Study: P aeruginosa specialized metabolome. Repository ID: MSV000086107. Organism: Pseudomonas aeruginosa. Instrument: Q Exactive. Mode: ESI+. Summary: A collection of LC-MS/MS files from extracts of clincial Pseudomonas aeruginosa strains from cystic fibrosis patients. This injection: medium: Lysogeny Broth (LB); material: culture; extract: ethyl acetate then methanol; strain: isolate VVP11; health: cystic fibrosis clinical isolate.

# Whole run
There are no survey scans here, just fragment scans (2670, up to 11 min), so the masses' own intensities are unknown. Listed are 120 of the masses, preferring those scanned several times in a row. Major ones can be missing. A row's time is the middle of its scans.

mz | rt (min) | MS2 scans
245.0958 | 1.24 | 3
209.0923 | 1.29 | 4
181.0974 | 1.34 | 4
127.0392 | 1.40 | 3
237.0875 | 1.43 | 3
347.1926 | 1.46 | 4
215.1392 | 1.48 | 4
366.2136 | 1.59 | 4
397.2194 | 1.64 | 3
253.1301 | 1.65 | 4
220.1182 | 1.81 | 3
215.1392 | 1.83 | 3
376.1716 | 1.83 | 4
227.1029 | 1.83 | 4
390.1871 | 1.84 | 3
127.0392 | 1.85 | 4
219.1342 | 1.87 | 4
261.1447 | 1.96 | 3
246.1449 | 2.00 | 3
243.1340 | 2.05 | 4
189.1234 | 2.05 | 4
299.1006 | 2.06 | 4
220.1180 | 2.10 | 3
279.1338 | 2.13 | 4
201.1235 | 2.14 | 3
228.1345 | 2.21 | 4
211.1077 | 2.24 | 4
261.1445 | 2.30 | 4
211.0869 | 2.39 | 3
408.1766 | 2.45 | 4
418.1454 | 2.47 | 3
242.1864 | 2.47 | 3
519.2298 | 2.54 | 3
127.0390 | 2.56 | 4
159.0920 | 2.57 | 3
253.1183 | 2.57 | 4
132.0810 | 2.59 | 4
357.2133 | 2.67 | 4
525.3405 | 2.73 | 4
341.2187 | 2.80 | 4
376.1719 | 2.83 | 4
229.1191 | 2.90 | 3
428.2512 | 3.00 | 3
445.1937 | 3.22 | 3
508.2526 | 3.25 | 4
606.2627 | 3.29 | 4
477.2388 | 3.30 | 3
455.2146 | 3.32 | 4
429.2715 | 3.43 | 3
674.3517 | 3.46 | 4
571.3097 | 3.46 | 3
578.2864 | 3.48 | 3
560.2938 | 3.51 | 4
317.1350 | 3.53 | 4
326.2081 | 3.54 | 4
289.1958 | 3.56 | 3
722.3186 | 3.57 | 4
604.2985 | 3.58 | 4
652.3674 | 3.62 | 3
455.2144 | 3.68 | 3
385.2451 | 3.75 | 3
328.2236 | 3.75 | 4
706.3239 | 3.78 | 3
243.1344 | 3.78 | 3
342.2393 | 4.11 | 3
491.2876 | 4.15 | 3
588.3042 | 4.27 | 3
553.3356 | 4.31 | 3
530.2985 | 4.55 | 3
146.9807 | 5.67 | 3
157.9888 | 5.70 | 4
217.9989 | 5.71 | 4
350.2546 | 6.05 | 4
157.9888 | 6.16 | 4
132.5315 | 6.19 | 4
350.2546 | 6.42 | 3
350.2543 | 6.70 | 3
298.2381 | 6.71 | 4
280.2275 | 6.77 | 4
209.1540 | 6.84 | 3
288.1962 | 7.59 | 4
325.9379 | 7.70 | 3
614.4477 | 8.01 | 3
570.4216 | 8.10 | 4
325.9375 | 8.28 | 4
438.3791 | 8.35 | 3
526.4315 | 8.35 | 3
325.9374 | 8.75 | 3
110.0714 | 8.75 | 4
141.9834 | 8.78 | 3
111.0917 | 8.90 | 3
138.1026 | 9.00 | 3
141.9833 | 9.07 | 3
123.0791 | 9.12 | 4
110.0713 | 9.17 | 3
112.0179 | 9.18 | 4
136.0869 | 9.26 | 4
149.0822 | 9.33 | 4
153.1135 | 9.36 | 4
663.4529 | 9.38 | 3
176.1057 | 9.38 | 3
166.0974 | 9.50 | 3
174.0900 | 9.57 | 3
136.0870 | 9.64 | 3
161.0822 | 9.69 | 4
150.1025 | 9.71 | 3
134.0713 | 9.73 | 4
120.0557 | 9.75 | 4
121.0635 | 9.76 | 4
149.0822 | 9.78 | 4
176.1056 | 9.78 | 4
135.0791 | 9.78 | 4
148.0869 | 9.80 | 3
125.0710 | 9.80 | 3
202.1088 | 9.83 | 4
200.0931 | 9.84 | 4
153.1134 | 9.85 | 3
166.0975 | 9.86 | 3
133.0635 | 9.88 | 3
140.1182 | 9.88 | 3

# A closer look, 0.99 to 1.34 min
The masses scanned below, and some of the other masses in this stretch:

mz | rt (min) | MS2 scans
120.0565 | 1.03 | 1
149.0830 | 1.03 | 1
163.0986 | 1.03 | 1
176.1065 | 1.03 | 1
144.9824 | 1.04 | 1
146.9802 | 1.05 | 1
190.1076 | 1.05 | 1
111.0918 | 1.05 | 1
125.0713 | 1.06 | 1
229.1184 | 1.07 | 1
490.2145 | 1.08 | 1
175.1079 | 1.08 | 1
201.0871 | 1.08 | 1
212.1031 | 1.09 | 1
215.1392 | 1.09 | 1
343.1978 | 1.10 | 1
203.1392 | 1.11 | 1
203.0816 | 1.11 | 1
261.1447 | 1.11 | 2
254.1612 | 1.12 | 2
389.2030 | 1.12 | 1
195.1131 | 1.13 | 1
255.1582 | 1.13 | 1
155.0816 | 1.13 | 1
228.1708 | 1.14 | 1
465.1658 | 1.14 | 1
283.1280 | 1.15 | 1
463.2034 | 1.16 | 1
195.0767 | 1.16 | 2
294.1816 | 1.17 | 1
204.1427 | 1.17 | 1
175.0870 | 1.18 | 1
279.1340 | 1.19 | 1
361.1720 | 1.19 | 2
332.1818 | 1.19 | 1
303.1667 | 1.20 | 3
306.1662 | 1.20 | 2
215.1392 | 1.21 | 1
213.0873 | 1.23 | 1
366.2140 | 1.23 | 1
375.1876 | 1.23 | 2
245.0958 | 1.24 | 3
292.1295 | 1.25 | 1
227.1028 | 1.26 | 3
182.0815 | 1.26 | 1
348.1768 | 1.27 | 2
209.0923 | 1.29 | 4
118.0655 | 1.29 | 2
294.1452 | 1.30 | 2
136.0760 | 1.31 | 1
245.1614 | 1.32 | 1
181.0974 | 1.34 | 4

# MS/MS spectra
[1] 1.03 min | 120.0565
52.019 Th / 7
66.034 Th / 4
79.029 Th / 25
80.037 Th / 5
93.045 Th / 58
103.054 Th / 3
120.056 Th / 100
The ion is C6H6N3+.
Peak assignments: 52.019 C3H2N+ loss of C3H4N2 | 66.034 C4H4N+ loss of C2H2N2 | 79.029 C4H3N2+ loss of C2H3N | 93.045 C5H5N2+ loss of HCN | 120.056 C6H6N3+ precursor

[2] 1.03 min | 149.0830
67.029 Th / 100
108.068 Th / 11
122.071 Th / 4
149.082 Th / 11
The ion is C7H9N4+.
Peak assignments: 67.029 C3H3N2+ loss of C4H6N2 | 108.068 C6H8N2+• | 122.071 C6H8N3+ loss of HCN | 149.082 C7H9N4+ precursor
Candidates for C7H8N4 [M+H]+, with the chance of each: (2,6-dimethylpyrimidin-4-yl)cyanamide, Cc1cc(NC#N)nc(C)n1 0.26 | (4,6-Dimethylpyrimidin-2-yl)cyanamide, Cc1cc(C)nc(NC#N)n1 0.12 | 5,7-dimethyl-[1,2,4]triazolo[1,5-a]pyrimidine, Cc1cc(C)n2ncnc2n1 0.09 | something else 0.53

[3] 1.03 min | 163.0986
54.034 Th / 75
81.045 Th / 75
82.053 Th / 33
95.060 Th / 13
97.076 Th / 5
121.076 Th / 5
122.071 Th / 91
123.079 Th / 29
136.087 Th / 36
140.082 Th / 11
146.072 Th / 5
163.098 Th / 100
The ion is C8H11N4+.
Peak assignments: 54.034 C3H4N+ | 81.045 C4H5N2+ loss of C4H6N2 | 95.060 C5H7N2+ loss of C3H4N2 | 97.076 C5H9N2+ loss of C3H2N2 | 121.076 C7H9N2+ loss of CH2N2 | 122.071 C6H8N3+ loss of C2H3N | 123.079 C6H9N3+• | 136.087 C7H10N3+ loss of HCN | 146.072 C8H8N3+ loss of NH3 | 163.098 C8H11N4+ precursor

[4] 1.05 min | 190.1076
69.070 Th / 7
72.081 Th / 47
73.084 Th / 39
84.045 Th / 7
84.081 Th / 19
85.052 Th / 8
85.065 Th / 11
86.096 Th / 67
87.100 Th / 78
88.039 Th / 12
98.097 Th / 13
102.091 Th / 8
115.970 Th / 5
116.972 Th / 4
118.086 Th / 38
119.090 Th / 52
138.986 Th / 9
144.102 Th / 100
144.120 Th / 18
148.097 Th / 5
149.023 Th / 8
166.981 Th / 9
The ion is C8H16NO4+. Class: Carboxylic acids and derivatives.
Peak assignments: 69.070 C5H9+ | 72.081 C4H10N+ | 84.045 C4H6NO+ | 84.081 C5H10N+ | 85.065 C5H9O+ | 86.096 C5H12N+ | 88.039 C3H6NO2+ | 98.097 C6H12N+ loss of C2H4O4 | 102.091 C5H12NO+ loss of C3H4O3 | 118.086 C5H12NO2+ loss of C3H4O2 | 144.102 C7H14NO2+ loss of CH2O2 | 148.097 C6H14NO3+ loss of C2H2O

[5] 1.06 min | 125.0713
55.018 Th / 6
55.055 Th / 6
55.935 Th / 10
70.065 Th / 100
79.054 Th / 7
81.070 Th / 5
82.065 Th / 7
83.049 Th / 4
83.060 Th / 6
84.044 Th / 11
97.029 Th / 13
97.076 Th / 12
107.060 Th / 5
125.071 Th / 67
The ion is C6H9N2O+. Possibly formed in the source.
Peak assignments: 55.018 C3H3O+ loss of C3H6N2 | 55.055 C4H7+ loss of C2H2N2O | 70.065 C4H8N+ loss of C2HNO | 82.065 C5H8N+ loss of HNCO | 83.049 C5H7O+ loss of CH2N2 | 83.060 C4H7N2+ loss of C2H2O | 84.044 C4H6NO+ loss of C2H3N | 97.076 C5H9N2+ loss of CO | 107.060 C6H7N2+ loss of H2O | 125.071 C6H9N2O+ precursor

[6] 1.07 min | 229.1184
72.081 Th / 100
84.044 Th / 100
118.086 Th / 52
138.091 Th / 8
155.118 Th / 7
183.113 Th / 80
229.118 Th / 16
The ion is C10H17N2O4+. Class: Carboxylic acids and derivatives.
Peak assignments: 72.081 C4H10N+ | 84.044 C4H6NO+ | 118.086 C5H12NO2+ | 138.091 C8H12NO+ loss of C2H5NO3 | 155.118 C8H15N2O+ loss of C2H2O3 | 183.113 C9H15N2O2+ loss of CH2O2 | 229.118 C10H17N2O4+ precursor

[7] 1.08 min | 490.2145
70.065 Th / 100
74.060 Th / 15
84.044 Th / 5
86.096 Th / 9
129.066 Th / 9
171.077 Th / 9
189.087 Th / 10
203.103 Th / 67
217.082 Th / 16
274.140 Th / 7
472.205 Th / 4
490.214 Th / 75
C19H32N5O10+; most likely C19H31N5O10 as [M+H]+. No structure assigned. Class: Polypeptides.
Peak assignments: 70.065 C4H8N+ | 74.060 C3H8NO+ | 84.044 C4H6NO+ | 86.096 C5H12N+ | 129.066 C5H9N2O2+ | 171.077 C7H11N2O3+ | 189.087 C7H13N2O4+ | 203.103 C8H15N2O4+ | 217.082 C8H13N2O5+ | 274.140 C11H20N3O5+ | 472.205 C19H30N5O9+ loss of H2O | 490.214 C19H32N5O10+ precursor

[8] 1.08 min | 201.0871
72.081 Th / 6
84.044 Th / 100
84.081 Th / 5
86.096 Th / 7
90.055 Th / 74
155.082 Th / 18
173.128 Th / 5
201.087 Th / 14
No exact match. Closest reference: Pyroglutamylvaline, CC(C)C(NC(=O)C1CCC(=O)N1)C(=O)O ([M+H]+ 229.1183), shifted by -28.0313 (-C2H4). Ion C8H13N2O4+, neutral C8H12N2O4. The scaffold is a hypothesis.
Peak assignments: 72.081 C4H10N+ | 84.044 C4H6NO+ | 86.096 C5H12N+ | 90.055 C3H8NO2+ | 155.082 C7H11N2O2+ loss of CH2O2 | 201.087 C8H13N2O4+ precursor

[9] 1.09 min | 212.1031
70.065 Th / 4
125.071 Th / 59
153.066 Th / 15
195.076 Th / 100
C9H14N3O3+; most likely C9H13N3O3 as [M+H]+. No structure assigned. Class: Carboxylic acids and derivatives.
Peak assignments: 70.065 C4H8N+ | 125.071 C6H9N2O+ loss of C3H5NO2 | 153.066 C7H9N2O2+ loss of C2H5NO | 195.076 C9H11N2O3+ loss of NH3
Candidates for C9H13N3O3 [M+H]+, with the chance of each: NC(=O)CC1NC(=O)C2CCCN2C1=O (in silico) 0.12 | something else 0.88

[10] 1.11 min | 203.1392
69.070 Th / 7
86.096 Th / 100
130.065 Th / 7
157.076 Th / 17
C9H19N2O3+; most likely C9H18N2O3 as [M+H]+. No structure assigned. Class: Carboxylic acids and derivatives.
Peak assignments: 69.070 C5H9+ | 86.096 C5H12N+
Candidates for C9H18N2O3 [M+H]+, with the chance of each: Ala-Ile, CCC(C)C(NC(=O)C(C)N)C(=O)O 0.24 | Ala-Leu, CC(C)CC(NC(=O)C(C)N)C(=O)O 0.04 | something else 0.72

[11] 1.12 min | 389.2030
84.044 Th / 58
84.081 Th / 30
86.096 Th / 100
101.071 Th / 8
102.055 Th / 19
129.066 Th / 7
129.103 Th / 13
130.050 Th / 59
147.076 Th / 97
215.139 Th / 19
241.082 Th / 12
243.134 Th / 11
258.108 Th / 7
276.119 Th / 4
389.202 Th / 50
C16H29N4O7+; most likely C16H28N4O7 as [M+H]+. No structure assigned.
Peak assignments: 84.044 C4H6NO+ | 84.081 C5H10N+ | 86.096 C5H12N+ | 101.071 C4H9N2O+ | 102.055 C4H8NO2+ | 129.066 C5H9N2O2+ | 129.103 C6H13N2O+ | 130.050 C5H8NO3+ | 147.076 C5H11N2O3+ | 215.139 C10H19N2O3+ | 241.082 C10H13N2O5+ | 243.134 C11H19N2O4+ | 258.108 C10H16N3O5+ | 276.119 C10H18N3O6+ | 389.202 C16H29N4O7+ precursor
Candidates for C16H28N4O7 [M+H]+, with the chance of each: Leu-Glu-Gln, CC(C)CC(N)C(=O)NC(CCC(=O)O)C(=O)NC(CCC(N)=O)C(=O)O 0.09 | Ile-Glu-Gln, CCC(C)C(N)C(=O)NC(CCC(=O)O)C(=O)NC(CCC(N)=O)C(=O)O 0.06 | something else 0.85

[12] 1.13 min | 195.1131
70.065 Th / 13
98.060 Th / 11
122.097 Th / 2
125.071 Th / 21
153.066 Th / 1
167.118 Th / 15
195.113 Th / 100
The ion is C10H15N2O2+. Class: Carboxylic acids and derivatives.
Peak assignments: 70.065 C4H8N+ | 98.060 C5H8NO+ loss of C5H7NO | 122.097 C8H12N+ loss of C2H3NO2 | 125.071 C6H9N2O+ loss of C4H6O | 153.066 C7H9N2O2+ loss of C3H6 | 167.118 C9H15N2O+ loss of CO | 195.113 C10H15N2O2+ precursor

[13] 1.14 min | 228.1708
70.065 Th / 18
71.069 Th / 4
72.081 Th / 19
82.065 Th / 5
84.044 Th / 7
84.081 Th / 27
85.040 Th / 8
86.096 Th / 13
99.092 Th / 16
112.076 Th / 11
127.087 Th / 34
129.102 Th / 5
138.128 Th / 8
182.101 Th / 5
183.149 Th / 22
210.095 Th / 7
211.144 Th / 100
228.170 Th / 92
The ion is C11H22N3O2+. Class: Carboxylic acids and derivatives.
Peak assignments: 70.065 C4H8N+ | 72.081 C4H10N+ | 82.065 C5H8N+ | 84.044 C4H6NO+ | 84.081 C5H10N+ | 85.040 C3H5N2O+ | 86.096 C5H12N+ | 99.092 C5H11N2+ | 112.076 C6H10NO+ | 127.087 C6H11N2O+ | 129.102 C6H13N2O+ loss of C5H9NO | 138.128 C9H16N+ loss of C2H6N2O2 | 183.149 C10H19N2O+ loss of CH3NO | 211.144 C11H19N2O2+ loss of NH3 | 228.170 C11H22N3O2+ precursor
Candidates for C11H21N3O2 [M+H]+, with the chance of each: 3-(4-aminobutyl)-6-propan-2-ylpiperazine-2,5-dione, CC(C)C1NC(=O)C(CCCCN)NC1=O (in silico) 0.10 | something else 0.90

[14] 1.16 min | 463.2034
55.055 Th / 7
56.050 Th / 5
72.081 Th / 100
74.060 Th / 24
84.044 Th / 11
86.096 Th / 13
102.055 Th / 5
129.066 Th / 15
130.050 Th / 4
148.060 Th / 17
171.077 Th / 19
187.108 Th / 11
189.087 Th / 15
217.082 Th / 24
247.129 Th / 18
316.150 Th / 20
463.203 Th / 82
C18H31N4O10+; most likely C18H30N4O10 as [M+H]+. No structure assigned. Class: Polypeptides.
Peak assignments: 55.055 C4H7+ | 56.050 C3H6N+ | 72.081 C4H10N+ | 74.060 C3H8NO+ | 84.044 C4H6NO+ | 86.096 C5H12N+ | 102.055 C4H8NO2+ | 129.066 C5H9N2O2+ | 130.050 C5H8NO3+ | 148.060 C5H10NO4+ | 171.077 C7H11N2O3+ | 187.108 C8H15N2O3+ | 189.087 C7H13N2O4+ | 217.082 C8H13N2O5+ | 247.129 C10H19N2O5+ | 316.150 C13H22N3O6+ | 463.203 C18H31N4O10+ precursor
Candidates for C18H30N4O10 [M+H]+, with the chance of each: CC(C)C(NC(=O)C(CC(=O)O)NC(=O)C(N)C(C)O)C(=O)NC(CCC(=O)O)C(=O)O (in silico) 0.21 | something else 0.79

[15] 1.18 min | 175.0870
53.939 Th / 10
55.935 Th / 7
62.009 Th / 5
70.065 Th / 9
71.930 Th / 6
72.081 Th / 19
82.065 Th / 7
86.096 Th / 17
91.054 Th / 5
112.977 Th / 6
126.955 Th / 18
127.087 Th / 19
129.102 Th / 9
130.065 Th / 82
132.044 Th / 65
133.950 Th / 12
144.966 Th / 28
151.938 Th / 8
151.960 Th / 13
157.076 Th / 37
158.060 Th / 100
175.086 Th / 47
The ion is C10H11N2O+.
Peak assignments: 70.065 C4H8N+ | 82.065 C5H8N+ loss of C5H3NO | 91.054 C7H7+ loss of C3H4N2O | 130.065 C9H8N+ loss of CH3NO | 132.044 C8H6NO+ loss of C2H5N | 157.076 C10H9N2+ loss of H2O | 158.060 C10H8NO+ loss of NH3 | 175.086 C10H11N2O+ precursor

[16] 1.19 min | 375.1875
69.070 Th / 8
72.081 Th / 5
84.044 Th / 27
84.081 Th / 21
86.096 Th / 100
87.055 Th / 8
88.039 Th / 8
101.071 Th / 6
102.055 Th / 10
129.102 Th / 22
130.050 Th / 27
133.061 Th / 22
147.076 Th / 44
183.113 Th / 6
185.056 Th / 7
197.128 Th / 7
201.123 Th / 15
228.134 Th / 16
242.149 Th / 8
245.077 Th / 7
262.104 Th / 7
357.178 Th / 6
C15H27N4O7+; most likely C15H26N4O7 as [M+H]+. No structure assigned.
Peak assignments: 69.070 C5H9+ | 72.081 C4H10N+ | 84.044 C4H6NO+ | 84.081 C5H10N+ | 86.096 C5H12N+ | 87.055 C3H7N2O+ | 88.039 C3H6NO2+ | 101.071 C4H9N2O+ | 102.055 C4H8NO2+ | 129.102 C6H13N2O+ | 130.050 C5H8NO3+ | 133.061 C4H9N2O3+ | 147.076 C5H11N2O3+ | 183.113 C9H15N2O2+ | 185.056 C7H9N2O4+ | 197.128 C10H17N2O2+ | 201.123 C9H17N2O3+ | 228.134 C10H18N3O3+ | 242.149 C11H20N3O3+ | 245.077 C9H13N2O6+ | 262.104 C9H16N3O6+ | 357.178 C15H25N4O6+ loss of H2O

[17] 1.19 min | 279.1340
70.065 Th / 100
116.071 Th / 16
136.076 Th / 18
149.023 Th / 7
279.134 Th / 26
C14H19N2O4+; most likely C14H18N2O4 as [M+H]+. No structure assigned. Class: Carboxylic acids and derivatives.
Peak assignments: 70.065 C4H8N+ | 116.071 C5H10NO2+ | 136.076 C8H10NO+ | 149.023 C8H5O3+ | 279.134 C14H19N2O4+ precursor

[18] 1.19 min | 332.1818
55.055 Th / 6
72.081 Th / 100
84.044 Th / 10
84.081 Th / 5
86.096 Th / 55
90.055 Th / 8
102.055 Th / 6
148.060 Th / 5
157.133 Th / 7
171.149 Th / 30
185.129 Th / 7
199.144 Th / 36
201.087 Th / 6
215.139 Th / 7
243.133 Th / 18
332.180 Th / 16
C14H26N3O6+; most likely C14H25N3O6 as [M+H]+. No structure assigned.
Peak assignments: 55.055 C4H7+ | 72.081 C4H10N+ | 84.044 C4H6NO+ | 84.081 C5H10N+ | 86.096 C5H12N+ | 90.055 C3H8NO2+ | 102.055 C4H8NO2+ | 148.060 C5H10NO4+ | 157.133 C8H17N2O+ | 171.149 C9H19N2O+ | 185.129 C9H17N2O2+ | 199.144 C10H19N2O2+ | 201.087 C8H13N2O4+ | 215.139 C10H19N2O3+ | 243.133 C11H19N2O4+ loss of C3H7NO2 | 332.180 C14H26N3O6+ precursor
Candidates for C14H25N3O6 [M+H]+, with the chance of each: Val-Val-Asp, CC(C)C(N)C(=O)NC(C(=O)NC(CC(=O)O)C(=O)O)C(C)C 0.16 | something else 0.84

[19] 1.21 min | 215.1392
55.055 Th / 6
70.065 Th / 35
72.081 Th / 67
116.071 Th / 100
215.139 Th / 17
Putatively Valylproline (C10H18N2O3, [M+H]+): CC(C)C(N)C(=O)N1CCCC1C(=O)O. (Organic acids and derivatives / Carboxylic acids and derivatives).
Peak assignments: 55.055 C4H7+ | 70.065 C4H8N+ pyrrolinium (proline/pyrrolidine immonium) | 72.081 C4H10N+ valine immonium | 116.071 C5H10NO2+ loss of C5H9NO | 215.139 C10H19N2O3+ precursor

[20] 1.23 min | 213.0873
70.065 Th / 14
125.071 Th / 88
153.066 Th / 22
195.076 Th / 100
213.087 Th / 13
[M+H]+ of C9H12N2O4; a weak lead is O=C(O)CC1NC(=O)C2CCCN2C1=O or something close to it. Class: Carboxylic acids and derivatives.
Peak assignments: 70.065 C4H8N+ | 125.071 C6H9N2O+ loss of C3H4O3 | 153.066 C7H9N2O2+ loss of C2H4O2 | 195.076 C9H11N2O3+ loss of H2O | 213.087 C9H13N2O4+ precursor

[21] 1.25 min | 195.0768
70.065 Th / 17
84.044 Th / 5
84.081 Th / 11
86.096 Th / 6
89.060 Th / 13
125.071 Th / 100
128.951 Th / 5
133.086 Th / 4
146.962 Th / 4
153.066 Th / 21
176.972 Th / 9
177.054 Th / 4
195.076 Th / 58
Appears at about the same time as scan 20, and the two masses fit one molecule, C9H12N2O4, as [M+H]+ there and [M+H-H2O]+ here. That would make the ion C9H11N2O3+.
Peak assignments: 70.065 C4H8N+ | 84.044 C4H6NO+ | 125.071 C6H9N2O+ loss of C3H2O2 | 153.066 C7H9N2O2+ loss of C2H2O | 195.076 C9H11N2O3+ precursor

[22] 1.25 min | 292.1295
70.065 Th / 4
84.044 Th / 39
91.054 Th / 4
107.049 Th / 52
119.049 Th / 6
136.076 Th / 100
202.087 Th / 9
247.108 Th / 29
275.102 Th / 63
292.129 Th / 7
The ion is C14H18N3O4+. Class: Carboxylic acids and derivatives.
Peak assignments: 70.065 C4H8N+ | 84.044 C4H6NO+ | 91.054 C7H7+ | 107.049 C7H7O+ | 119.049 C8H7O+ | 136.076 C8H10NO+ | 202.087 C12H12NO2+ loss of C2H6N2O2 | 247.108 C13H15N2O3+ loss of CH3NO | 275.102 C14H15N2O4+ loss of NH3 | 292.129 C14H18N3O4+ precursor
Candidates for C14H17N3O4 [M+H]+, with the chance of each: NC(=O)CCC1NC(=O)C(Cc2ccc(O)cc2)NC1=O (in silico) 0.12 | something else 0.88

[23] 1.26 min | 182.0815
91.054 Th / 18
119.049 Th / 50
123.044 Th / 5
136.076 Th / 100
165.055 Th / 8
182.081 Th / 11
[M+H]+, C9H11NO3, NC(Cc1ccc(O)cc1)C(=O)O, Tyrosine [level 2] The isomer 3-Hydroxyphenylalanine (NC(Cc1cccc(O)c1)C(=O)O) fits about as well. (Carboxylic acids and derivatives).
Peak assignments: 91.054 C7H7+ loss of C2H5NO3 | 119.049 C8H7O+ loss of CH5NO2 | 123.044 C7H7O2+ loss of C2H5NO | 136.076 C8H10NO+ loss of CH2O2 | 165.055 C9H9O3+ loss of NH3 | 182.081 C9H12NO3+ precursor

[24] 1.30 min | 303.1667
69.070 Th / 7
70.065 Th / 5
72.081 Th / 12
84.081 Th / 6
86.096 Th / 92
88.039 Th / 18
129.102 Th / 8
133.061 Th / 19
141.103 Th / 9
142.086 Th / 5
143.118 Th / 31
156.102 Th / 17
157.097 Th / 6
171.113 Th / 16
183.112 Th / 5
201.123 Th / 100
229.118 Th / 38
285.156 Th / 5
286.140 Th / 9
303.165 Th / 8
C12H23N4O5+; most likely C12H22N4O5 as [M+H]+. No structure assigned. Class: Polypeptides.
Peak assignments: 69.070 C5H9+ | 70.065 C4H8N+ | 72.081 C4H10N+ | 84.081 C5H10N+ | 86.096 C5H12N+ | 88.039 C3H6NO2+ | 129.102 C6H13N2O+ | 133.061 C4H9N2O3+ | 141.103 C7H13N2O+ | 142.086 C7H12NO2+ | 143.118 C7H15N2O+ | 156.102 C8H14NO2+ | 157.097 C7H13N2O2+ | 171.113 C8H15N2O2+ | 183.112 C9H15N2O2+ | 201.123 C9H17N2O3+ | 229.118 C10H17N2O4+ loss of C2H6N2O | 285.156 C12H21N4O4+ loss of H2O | 286.140 C12H20N3O5+ loss of NH3 | 303.165 C12H23N4O5+ precursor

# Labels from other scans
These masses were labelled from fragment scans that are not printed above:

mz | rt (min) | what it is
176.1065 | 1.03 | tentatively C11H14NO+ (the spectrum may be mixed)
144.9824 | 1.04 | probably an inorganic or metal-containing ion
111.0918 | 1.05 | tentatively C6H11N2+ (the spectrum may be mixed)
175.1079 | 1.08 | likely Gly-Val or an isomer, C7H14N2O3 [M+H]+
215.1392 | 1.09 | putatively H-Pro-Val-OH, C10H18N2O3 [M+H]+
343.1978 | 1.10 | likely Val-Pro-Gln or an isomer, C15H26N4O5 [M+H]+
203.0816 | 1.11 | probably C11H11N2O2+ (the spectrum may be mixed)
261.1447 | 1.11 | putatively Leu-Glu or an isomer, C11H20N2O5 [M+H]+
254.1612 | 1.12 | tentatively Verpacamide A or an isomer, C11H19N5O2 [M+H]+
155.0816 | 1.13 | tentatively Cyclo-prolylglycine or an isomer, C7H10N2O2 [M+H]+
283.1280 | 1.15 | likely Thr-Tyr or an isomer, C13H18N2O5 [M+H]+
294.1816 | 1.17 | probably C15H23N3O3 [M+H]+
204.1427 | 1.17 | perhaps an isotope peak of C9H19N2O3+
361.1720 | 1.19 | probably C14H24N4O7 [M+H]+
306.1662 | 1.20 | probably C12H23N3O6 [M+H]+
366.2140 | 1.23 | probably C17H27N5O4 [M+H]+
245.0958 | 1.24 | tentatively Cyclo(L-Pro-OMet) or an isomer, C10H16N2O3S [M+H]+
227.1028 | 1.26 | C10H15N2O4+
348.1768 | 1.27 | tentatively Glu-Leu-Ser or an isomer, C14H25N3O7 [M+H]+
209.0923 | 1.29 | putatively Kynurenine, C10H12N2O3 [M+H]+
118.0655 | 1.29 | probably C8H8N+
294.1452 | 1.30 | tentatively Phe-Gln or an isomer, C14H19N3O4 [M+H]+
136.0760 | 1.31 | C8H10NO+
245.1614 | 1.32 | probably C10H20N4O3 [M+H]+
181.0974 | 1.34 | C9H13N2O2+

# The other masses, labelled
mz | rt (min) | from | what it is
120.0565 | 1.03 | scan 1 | C6H6N3+
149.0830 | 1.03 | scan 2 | C7H9N4+
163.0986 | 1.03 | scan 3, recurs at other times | C8H11N4+ (perhaps background, or a peak's tail)
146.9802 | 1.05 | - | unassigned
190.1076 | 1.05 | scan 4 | C8H16NO4+
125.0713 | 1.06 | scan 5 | C6H9N2O+
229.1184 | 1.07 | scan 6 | C10H17N2O4+
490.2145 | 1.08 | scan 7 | probably C19H31N5O10 [M+H]+
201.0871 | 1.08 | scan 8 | probably C8H12N2O4 [M+H]+
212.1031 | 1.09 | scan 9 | probably C9H13N3O3 [M+H]+
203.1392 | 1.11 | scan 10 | probably C9H18N2O3 [M+H]+
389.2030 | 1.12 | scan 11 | probably C16H28N4O7 [M+H]+
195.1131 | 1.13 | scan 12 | C10H15N2O2+
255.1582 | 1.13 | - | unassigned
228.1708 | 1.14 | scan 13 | C11H22N3O2+
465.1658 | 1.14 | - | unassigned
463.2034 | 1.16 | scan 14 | probably C18H30N4O10 [M+H]+
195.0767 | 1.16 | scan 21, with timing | probably [M+H-H2O]+ of the molecule that gives 213.0873 (tentatively O=C(O)CC1NC(=O)C2CCCN2C1=O or an isomer)
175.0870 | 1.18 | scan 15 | C10H11N2O+
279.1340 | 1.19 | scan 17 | probably C14H18N2O4 [M+H]+
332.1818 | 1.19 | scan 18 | probably C14H25N3O6 [M+H]+
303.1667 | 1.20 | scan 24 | probably C12H22N4O5 [M+H]+
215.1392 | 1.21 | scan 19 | putatively Valylproline, C10H18N2O3 [M+H]+
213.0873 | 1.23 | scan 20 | tentatively O=C(O)CC1NC(=O)C2CCCN2C1=O or an isomer, C9H12N2O4 [M+H]+
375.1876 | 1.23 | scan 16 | probably C15H26N4O7 [M+H]+
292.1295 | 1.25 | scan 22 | C14H18N3O4+
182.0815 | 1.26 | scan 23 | putatively Tyrosine or an isomer, C9H11NO3 [M+H]+

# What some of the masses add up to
- At 1.23 min, 2 masses probably come from one molecule, tentatively O=C(O)CC1NC(=O)C2CCCN2C1=O or an isomer (C9H12N2O4): 213.0873 [M+H]+ and 195.0767 [M+H-H2O]+.